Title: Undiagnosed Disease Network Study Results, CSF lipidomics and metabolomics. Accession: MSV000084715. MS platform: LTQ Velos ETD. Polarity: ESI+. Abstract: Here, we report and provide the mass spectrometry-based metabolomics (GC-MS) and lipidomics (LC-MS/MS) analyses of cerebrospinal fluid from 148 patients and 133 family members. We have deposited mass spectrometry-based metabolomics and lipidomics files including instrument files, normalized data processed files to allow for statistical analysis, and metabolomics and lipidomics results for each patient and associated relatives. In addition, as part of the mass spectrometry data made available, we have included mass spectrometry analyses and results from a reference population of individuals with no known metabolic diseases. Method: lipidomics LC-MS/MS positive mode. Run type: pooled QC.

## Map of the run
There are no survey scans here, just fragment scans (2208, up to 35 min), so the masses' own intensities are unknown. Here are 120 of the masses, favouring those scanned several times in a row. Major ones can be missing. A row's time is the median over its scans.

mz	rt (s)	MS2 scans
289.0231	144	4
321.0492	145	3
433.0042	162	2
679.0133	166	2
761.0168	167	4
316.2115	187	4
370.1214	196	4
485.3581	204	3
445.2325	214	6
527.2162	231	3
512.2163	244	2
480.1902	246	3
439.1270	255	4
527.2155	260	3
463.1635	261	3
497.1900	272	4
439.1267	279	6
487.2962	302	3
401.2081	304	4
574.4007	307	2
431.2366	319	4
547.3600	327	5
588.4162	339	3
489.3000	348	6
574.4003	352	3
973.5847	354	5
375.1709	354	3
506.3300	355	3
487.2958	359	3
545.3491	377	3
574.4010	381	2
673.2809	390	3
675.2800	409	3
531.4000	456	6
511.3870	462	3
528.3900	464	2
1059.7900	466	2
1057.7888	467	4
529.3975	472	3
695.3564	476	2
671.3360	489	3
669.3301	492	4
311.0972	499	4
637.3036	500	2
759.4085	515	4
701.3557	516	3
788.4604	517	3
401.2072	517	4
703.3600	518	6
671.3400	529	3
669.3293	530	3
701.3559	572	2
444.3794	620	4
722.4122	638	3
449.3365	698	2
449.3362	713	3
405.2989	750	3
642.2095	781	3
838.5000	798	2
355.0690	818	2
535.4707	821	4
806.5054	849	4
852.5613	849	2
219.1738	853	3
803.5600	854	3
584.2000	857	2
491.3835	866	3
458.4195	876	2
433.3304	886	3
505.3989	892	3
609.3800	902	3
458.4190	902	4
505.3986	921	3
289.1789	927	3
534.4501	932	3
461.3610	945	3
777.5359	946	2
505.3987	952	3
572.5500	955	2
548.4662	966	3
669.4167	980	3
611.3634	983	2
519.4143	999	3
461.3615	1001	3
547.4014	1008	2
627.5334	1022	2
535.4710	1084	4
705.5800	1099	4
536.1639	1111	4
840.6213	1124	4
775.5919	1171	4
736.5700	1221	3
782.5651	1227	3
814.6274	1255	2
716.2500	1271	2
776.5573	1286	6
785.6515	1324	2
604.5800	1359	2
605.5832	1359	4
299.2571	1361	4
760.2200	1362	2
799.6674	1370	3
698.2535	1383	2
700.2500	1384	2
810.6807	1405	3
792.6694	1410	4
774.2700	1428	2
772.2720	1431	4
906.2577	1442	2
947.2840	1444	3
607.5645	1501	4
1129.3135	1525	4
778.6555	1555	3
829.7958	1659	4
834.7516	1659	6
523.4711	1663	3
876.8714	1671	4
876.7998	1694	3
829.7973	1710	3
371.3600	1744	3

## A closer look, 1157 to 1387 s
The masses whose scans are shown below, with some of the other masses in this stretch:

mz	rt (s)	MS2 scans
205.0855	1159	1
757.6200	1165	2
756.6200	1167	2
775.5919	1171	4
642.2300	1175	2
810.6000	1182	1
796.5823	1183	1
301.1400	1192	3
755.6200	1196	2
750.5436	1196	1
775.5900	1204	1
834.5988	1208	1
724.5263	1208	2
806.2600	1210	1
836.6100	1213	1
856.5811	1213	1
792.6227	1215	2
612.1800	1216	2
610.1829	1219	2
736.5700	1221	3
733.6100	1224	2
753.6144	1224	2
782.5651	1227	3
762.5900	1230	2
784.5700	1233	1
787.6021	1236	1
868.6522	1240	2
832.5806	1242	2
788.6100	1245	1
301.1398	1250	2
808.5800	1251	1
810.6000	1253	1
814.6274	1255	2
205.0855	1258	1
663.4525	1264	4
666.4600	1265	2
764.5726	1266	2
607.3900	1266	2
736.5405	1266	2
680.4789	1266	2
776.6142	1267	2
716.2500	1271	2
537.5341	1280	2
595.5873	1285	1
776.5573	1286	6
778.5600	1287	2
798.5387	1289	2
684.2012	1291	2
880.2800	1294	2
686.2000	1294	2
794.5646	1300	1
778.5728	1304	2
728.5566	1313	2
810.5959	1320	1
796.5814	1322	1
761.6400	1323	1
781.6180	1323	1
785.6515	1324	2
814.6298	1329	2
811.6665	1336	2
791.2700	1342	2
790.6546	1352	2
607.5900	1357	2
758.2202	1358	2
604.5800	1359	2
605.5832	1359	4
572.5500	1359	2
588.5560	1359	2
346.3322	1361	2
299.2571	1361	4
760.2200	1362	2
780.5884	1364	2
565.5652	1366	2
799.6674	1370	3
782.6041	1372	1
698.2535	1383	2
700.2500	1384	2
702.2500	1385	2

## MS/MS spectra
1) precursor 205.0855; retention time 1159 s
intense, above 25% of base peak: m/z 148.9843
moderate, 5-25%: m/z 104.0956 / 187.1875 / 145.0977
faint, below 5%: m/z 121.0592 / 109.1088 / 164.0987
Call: Best ion formula, uncertain: C12H13O3+. Some main peaks are unassigned, so the spectrum may be mixed.

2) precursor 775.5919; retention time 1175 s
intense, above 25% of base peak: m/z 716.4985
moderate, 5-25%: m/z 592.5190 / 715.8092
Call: Best ion formula, uncertain: C42H84N2O8P+. This scan alone may not settle the call. Some main peaks are unassigned, so the spectrum may be mixed.

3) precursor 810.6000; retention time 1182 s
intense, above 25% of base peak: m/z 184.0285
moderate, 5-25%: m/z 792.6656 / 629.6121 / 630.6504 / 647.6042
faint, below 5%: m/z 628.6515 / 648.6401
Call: Best ion formula, uncertain: C46H85NO8P+. This scan alone may not settle the call.
Fragment ions: 184.0285 C8H9O3P+•

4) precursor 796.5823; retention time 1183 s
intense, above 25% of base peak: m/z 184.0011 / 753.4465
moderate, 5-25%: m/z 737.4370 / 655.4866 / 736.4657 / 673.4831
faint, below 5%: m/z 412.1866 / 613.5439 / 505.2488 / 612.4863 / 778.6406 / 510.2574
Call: Best ion formula, uncertain: C45H83NO8P+. This scan alone may not settle the call.

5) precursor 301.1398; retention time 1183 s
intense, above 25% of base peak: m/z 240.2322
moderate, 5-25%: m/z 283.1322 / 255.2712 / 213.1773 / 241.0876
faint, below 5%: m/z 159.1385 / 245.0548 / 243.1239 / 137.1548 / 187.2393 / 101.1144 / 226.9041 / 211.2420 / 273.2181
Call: Ion formula C16H22NaO4+; adduct and structure open. This ion alone may not settle the call.

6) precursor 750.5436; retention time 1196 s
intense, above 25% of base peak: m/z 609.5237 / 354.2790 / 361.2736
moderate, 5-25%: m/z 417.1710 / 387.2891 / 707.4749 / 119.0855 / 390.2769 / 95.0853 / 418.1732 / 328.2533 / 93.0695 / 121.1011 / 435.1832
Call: Best ion formula, uncertain: C43H77NO7P+. Likely class: Glycerophospholipids. This scan alone may not settle the call.
Fragment ions: 609.5237 C41H69O3+ | 390.2769 C20H41NO4P+ | 387.2891 C25H39O3+ | 361.2736 C23H37O3+ | 354.2790 C24H36NO+ | 121.1011 C9H13+ | 119.0855 C9H11+ | 95.0853 C7H11+ | 93.0695 C7H9+

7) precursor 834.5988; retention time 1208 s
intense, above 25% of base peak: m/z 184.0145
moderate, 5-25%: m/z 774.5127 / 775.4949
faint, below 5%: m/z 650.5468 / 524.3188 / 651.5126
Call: Best ion formula, uncertain: C48H85NO8P+. This scan alone may not settle the call.

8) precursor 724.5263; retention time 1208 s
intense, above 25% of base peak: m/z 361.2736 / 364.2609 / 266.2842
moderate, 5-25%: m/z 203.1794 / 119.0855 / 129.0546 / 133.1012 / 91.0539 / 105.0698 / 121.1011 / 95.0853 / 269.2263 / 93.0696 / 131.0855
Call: Ion formula C41H75NO7P+; adduct and structure open. Likely class: Glycerophospholipids.
Fragment ions: 364.2609 C18H39NO4P+ | 361.2736 C23H37O3+ | 269.2263 C20H29+ | 266.2842 C18H36N+ | 203.1794 C15H23+ | 133.1012 C10H13+ | 131.0855 C10H11+ | 129.0546 C6H9O3+ | 121.1011 C9H13+ | 119.0855 C9H11+ | 105.0698 C8H9+ | 95.0853 C7H11+ | 93.0696 C7H9+ | 91.0539 C7H7+

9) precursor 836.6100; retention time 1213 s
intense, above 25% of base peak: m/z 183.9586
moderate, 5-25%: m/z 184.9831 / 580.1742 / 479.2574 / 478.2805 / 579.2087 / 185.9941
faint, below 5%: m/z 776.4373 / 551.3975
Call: Best ion formula, uncertain: C44H86NO13+. This scan alone may not settle the call. Some main peaks are unassigned, so the spectrum may be mixed.

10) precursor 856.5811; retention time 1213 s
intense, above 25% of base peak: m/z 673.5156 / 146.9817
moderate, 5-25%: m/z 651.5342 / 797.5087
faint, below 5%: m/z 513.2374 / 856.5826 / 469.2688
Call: Tentatively the lipid PC 40:6 (C48H84NO8P, [M+Na]+).
Fragment ions: 856.5826 C48H84NNaO8P+ (precursor) | 797.5087 C45H75NaO8P+ | 146.9817 C2H5NaO4P+

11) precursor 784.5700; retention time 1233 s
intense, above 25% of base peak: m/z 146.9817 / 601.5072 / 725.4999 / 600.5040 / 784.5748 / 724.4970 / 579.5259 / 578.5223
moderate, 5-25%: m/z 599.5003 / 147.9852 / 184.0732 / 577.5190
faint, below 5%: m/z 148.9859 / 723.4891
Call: Tentatively the lipid PC 34:1 (C42H82NO8P, [M+Na]+). The selected precursor is its M+2 isotope peak.

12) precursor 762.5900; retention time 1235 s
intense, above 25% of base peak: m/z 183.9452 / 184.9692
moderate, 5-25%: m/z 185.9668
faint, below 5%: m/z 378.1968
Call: Best ion formula, uncertain: C42H83NO8P+. The selected precursor is its M+2 isotope peak.

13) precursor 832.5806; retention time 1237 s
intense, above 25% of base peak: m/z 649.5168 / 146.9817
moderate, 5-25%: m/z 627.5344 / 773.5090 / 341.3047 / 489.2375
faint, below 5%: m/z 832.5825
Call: Tentatively the lipid PC 38:4 (C46H84NO8P, [M+Na]+).
Fragment ions: 832.5825 C46H84NNaO8P+ (precursor) | 773.5090 C43H75NaO8P+ | 489.2375 C25H39NaO6P+ | 341.3047 C21H41O3+ | 146.9817 C2H5NaO4P+

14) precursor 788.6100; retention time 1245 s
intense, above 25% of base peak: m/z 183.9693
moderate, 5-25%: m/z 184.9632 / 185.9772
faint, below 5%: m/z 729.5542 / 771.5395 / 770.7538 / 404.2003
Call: Best ion formula, uncertain: C44H87NO8P+. This scan alone may not settle the call. Some main peaks are unassigned, so the spectrum may be mixed.

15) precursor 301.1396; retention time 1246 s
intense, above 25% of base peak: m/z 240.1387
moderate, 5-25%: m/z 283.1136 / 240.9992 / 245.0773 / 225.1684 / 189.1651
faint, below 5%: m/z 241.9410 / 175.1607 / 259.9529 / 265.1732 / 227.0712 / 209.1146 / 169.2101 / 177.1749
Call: Best ion formula, uncertain: C16H22NaO4+. This scan alone may not settle the call.

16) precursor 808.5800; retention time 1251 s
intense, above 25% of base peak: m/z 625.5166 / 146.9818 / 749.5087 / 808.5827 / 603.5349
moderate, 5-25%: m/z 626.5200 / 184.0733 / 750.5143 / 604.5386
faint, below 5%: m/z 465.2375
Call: Ion formula C44H84NNaO8P+; adduct and structure open.
Fragment ions: 808.5827 C44H84NNaO8P+ (precursor) | 749.5087 C41H75NaO8P+ | 603.5349 C39H71O4+ | 146.9818 C2H5NaO4P+

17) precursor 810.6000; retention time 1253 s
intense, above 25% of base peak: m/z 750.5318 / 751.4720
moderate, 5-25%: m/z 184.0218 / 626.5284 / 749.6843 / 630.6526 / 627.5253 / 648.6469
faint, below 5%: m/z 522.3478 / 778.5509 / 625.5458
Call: Best ion formula, uncertain: C46H85NO8P+. Some main peaks are unassigned, so the spectrum may be mixed.

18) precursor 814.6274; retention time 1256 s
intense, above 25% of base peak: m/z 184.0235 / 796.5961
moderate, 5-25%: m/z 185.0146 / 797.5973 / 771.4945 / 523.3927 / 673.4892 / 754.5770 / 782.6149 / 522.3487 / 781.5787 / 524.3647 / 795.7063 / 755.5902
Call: Likely formula C46H88NO8P ([M+H]+, ion C46H89NO8P+). This scan alone may not settle the call.
Fragment ions: 796.5961 C46H85O8P+• | 754.5770 C43H81NO7P+ | 523.3927 C31H56O4P+ | 184.0235 C7H6NO5+

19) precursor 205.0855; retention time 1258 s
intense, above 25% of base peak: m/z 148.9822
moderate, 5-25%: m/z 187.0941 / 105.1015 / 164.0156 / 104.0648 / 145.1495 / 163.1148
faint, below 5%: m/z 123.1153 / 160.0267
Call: Best ion formula, uncertain: C12H13O3+. This scan alone may not settle the call. Some main peaks are unassigned, so the spectrum may be mixed.

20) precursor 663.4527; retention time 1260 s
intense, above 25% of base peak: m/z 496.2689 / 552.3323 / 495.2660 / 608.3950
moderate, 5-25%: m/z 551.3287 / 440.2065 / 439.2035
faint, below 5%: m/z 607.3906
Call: [M+H]+ of C42H63O4P; best candidate, uncertain: Tris(2,4-di-tert-butylphenyl)phosphate, CC(C)(C)c1ccc(OP(=O)(Oc2ccc(C(C)(C)C)cc2C(C)(C)C)Oc2ccc(C(C)(C)C)cc2C(C)(C)C)c(C(C)(C)C)c1.

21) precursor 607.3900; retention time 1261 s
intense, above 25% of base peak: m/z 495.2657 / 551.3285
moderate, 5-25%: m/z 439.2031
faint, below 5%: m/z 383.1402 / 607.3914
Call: Likely formula C38H55O4P ([M+H]+, ion C38H56O4P+).
Chance of each structure for C38H55O4P [M+H]+: CC(C)(C)c1ccc(OP(=O)(Oc2ccc(C(C)(C)C)cc2C(C)(C)C)Oc2ccc(C(C)(C)C)cc2C(C)(C)C)cc1 (in silico): 0.16 | (2-tert-butylphenyl) bis(2,4-ditert-butylphenyl) phosphate, CC(C)(C)c1ccc(OP(=O)(Oc2ccccc2C(C)(C)C)Oc2ccc(C(C)(C)C)cc2C(C)(C)C)c(C(C)(C)C)c1: 0.04 | something else: 0.80
Fragment ions: 607.3914 C38H56O4P+ (precursor) | 551.3285 C34H48O4P+ | 495.2657 C30H40O4P+ | 439.2031 C26H32O4P+

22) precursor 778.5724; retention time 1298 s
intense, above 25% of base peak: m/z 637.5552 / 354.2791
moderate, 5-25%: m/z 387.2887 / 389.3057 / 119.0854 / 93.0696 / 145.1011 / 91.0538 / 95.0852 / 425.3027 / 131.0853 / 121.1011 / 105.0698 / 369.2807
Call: Likely formula C45H80NO7P ([M+H]+, ion C45H81NO7P+).
Fragment ions: 637.5552 C43H73O3+ | 389.3057 C25H41O3+ | 387.2887 C25H39O3+ | 354.2791 C24H36NO+ | 145.1011 C11H13+ | 131.0853 C10H11+ | 121.1011 C9H13+ | 119.0854 C9H11+ | 105.0698 C8H9+ | 95.0852 C7H11+ | 93.0696 C7H9+ | 91.0538 C7H7+

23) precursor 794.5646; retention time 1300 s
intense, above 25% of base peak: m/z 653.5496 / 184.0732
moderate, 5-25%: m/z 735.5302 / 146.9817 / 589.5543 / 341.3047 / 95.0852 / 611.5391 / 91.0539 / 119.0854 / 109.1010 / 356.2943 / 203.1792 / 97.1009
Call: Ion formula C45H81NO8P+; adduct and structure open.
Fragment ions: 735.5302 C43H76O7P+ | 653.5496 C43H73O4+ | 611.5391 C41H71O3+ | 589.5543 C39H73O3+ | 356.2943 C24H38NO+ | 341.3047 C21H41O3+ | 203.1792 C15H23+ | 184.0732 C5H15NO4P+ | 119.0854 C9H11+ | 109.1010 C8H13+ | 97.1009 C7H13+ | 95.0852 C7H11+ | 91.0539 C7H7+

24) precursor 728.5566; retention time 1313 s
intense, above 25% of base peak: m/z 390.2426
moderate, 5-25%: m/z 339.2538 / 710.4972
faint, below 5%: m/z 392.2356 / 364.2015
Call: Ion formula C41H79NO7P+; adduct and structure open. This scan alone may not settle the call.

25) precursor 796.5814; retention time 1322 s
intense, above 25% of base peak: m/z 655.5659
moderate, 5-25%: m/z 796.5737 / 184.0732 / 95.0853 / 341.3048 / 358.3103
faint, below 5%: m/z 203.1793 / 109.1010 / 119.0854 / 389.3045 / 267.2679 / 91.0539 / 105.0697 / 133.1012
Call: Ion formula C45H83NO8P+; adduct and structure open.
Fragment ions: 655.5659 C43H75O4+ | 358.3103 C24H40NO+ | 341.3048 C21H41O3+ | 203.1793 C15H23+ | 184.0732 C5H15NO4P+ | 119.0854 C9H11+ | 109.1010 C8H13+ | 95.0853 C7H11+

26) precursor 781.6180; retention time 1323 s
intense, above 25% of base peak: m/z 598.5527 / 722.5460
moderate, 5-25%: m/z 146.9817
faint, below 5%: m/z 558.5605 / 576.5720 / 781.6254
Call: Likely formula C43H87N2O6P ([M+Na]+, ion C43H87N2NaO6P+). Likely class: Sphingolipids.
Fragment ions: 781.6254 C43H87N2NaO6P+ (precursor) | 722.5460 C40H78NNaO6P+ | 146.9817 C2H5NaO4P+

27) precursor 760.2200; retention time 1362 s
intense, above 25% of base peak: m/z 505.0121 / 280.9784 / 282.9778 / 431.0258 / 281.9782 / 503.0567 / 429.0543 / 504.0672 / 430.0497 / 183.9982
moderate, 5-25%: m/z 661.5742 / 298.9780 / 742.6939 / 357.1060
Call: Likely siloxane background ion. This scan alone may not settle the call.

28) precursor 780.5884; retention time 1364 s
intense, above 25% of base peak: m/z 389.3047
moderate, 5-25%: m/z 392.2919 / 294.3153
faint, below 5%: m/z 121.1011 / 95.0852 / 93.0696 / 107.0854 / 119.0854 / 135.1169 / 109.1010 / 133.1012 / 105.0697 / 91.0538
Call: Ion formula C45H83NO7P+; adduct and structure open.
Fragment ions: 392.2919 C20H43NO4P+ | 389.3047 C25H41O3+ | 294.3153 C20H40N+ | 121.1011 C9H13+ | 95.0852 C7H11+

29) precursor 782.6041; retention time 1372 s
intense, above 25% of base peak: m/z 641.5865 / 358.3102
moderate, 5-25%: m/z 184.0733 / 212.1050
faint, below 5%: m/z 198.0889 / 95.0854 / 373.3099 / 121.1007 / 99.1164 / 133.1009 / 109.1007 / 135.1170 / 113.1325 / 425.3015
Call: Ion formula C45H85NO7P+; adduct and structure open. Likely class: Glycerophospholipids.
Fragment ions: 641.5865 C43H77O3+ | 358.3102 C24H40NO+ | 212.1050 C7H19NO4P+ | 198.0889 C6H17NO4P+ | 184.0733 C5H15NO4P+ | 95.0854 C7H11+

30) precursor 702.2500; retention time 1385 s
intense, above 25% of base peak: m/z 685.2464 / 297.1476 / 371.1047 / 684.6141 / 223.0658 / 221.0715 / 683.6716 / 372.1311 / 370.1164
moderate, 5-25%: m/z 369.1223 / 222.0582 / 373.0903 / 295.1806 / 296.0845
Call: No annotation.

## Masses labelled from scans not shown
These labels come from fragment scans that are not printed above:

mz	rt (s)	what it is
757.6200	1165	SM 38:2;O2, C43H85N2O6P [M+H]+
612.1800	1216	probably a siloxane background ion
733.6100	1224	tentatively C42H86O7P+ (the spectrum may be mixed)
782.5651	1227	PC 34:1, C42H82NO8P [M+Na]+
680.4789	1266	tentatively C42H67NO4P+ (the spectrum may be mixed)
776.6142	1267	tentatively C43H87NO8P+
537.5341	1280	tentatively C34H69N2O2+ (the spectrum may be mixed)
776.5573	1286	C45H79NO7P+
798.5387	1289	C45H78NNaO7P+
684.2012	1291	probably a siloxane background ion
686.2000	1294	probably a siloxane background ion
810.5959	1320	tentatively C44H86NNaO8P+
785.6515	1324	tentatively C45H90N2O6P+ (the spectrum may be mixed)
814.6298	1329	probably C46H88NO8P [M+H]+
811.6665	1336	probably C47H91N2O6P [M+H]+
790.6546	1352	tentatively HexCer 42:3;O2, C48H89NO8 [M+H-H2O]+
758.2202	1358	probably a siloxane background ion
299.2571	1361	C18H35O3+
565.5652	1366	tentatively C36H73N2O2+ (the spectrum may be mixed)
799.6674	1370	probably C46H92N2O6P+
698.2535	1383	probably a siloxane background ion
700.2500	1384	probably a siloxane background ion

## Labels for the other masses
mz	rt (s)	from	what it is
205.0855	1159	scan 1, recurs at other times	tentatively C12H13O3+ (the spectrum may be mixed) (perhaps background, or a peak's tail)
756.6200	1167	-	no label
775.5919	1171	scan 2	tentatively C42H84N2O8P+ (the spectrum may be mixed)
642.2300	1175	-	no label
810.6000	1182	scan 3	tentatively C46H85NO8P+
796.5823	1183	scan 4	tentatively C45H83NO8P+
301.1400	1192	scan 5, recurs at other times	probably C16H22NaO4+ (perhaps background, or a peak's tail)
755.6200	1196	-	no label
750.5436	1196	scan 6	tentatively C43H77NO7P+
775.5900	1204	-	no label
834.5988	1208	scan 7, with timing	probably [M+H]+ of the molecule that gives 856.5811 (tentatively PC 40:6)
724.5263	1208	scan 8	C41H75NO7P+
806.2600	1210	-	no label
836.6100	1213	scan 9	tentatively C44H86NO13+ (the spectrum may be mixed)
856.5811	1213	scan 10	tentatively PC 40:6, C48H84NO8P [M+Na]+
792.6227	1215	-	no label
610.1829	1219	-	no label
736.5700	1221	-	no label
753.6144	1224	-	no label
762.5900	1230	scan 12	perhaps an isotope peak of C42H83NO8P+
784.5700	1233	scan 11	perhaps an isotope peak of C42H82NNaO8P+
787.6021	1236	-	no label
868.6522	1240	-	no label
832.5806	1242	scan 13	tentatively PC 38:4, C46H84NO8P [M+Na]+
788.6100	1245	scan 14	tentatively C44H87NO8P+ (the spectrum may be mixed)
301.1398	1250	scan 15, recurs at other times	tentatively C16H22NaO4+ (perhaps background, or a peak's tail)
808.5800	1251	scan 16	C44H84NNaO8P+
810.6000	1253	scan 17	tentatively C46H85NO8P+ (the spectrum may be mixed)
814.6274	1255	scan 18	probably C46H88NO8P [M+H]+
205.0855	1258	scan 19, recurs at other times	tentatively C12H13O3+ (the spectrum may be mixed) (perhaps background, or a peak's tail)
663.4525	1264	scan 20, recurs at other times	tentatively Tris(2,4-di-tert-butylphenyl)phosphate, C42H63O4P [M+H]+, usually a lab contaminant (perhaps background, or a peak's tail)
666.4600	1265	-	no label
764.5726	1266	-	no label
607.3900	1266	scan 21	probably C38H55O4P [M+H]+
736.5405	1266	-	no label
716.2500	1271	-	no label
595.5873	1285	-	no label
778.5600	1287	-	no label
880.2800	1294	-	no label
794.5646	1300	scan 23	C45H81NO8P+
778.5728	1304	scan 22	probably C45H80NO7P [M+H]+
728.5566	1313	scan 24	probably C41H79NO7P+
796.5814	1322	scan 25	C45H83NO8P+
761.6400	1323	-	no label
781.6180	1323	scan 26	probably C43H87N2O6P [M+Na]+
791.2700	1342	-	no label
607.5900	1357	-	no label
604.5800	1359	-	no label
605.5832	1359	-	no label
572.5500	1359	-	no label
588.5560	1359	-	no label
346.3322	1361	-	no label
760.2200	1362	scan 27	probably a siloxane background ion
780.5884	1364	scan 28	C45H83NO7P+
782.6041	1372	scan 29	C45H85NO7P+
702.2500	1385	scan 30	no label

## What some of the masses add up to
- At 1213 s, 2 masses probably come from one molecule, tentatively PC 40:6 (C48H84NO8P): 856.5811 [M+Na]+ and 834.5988 [M+H]+.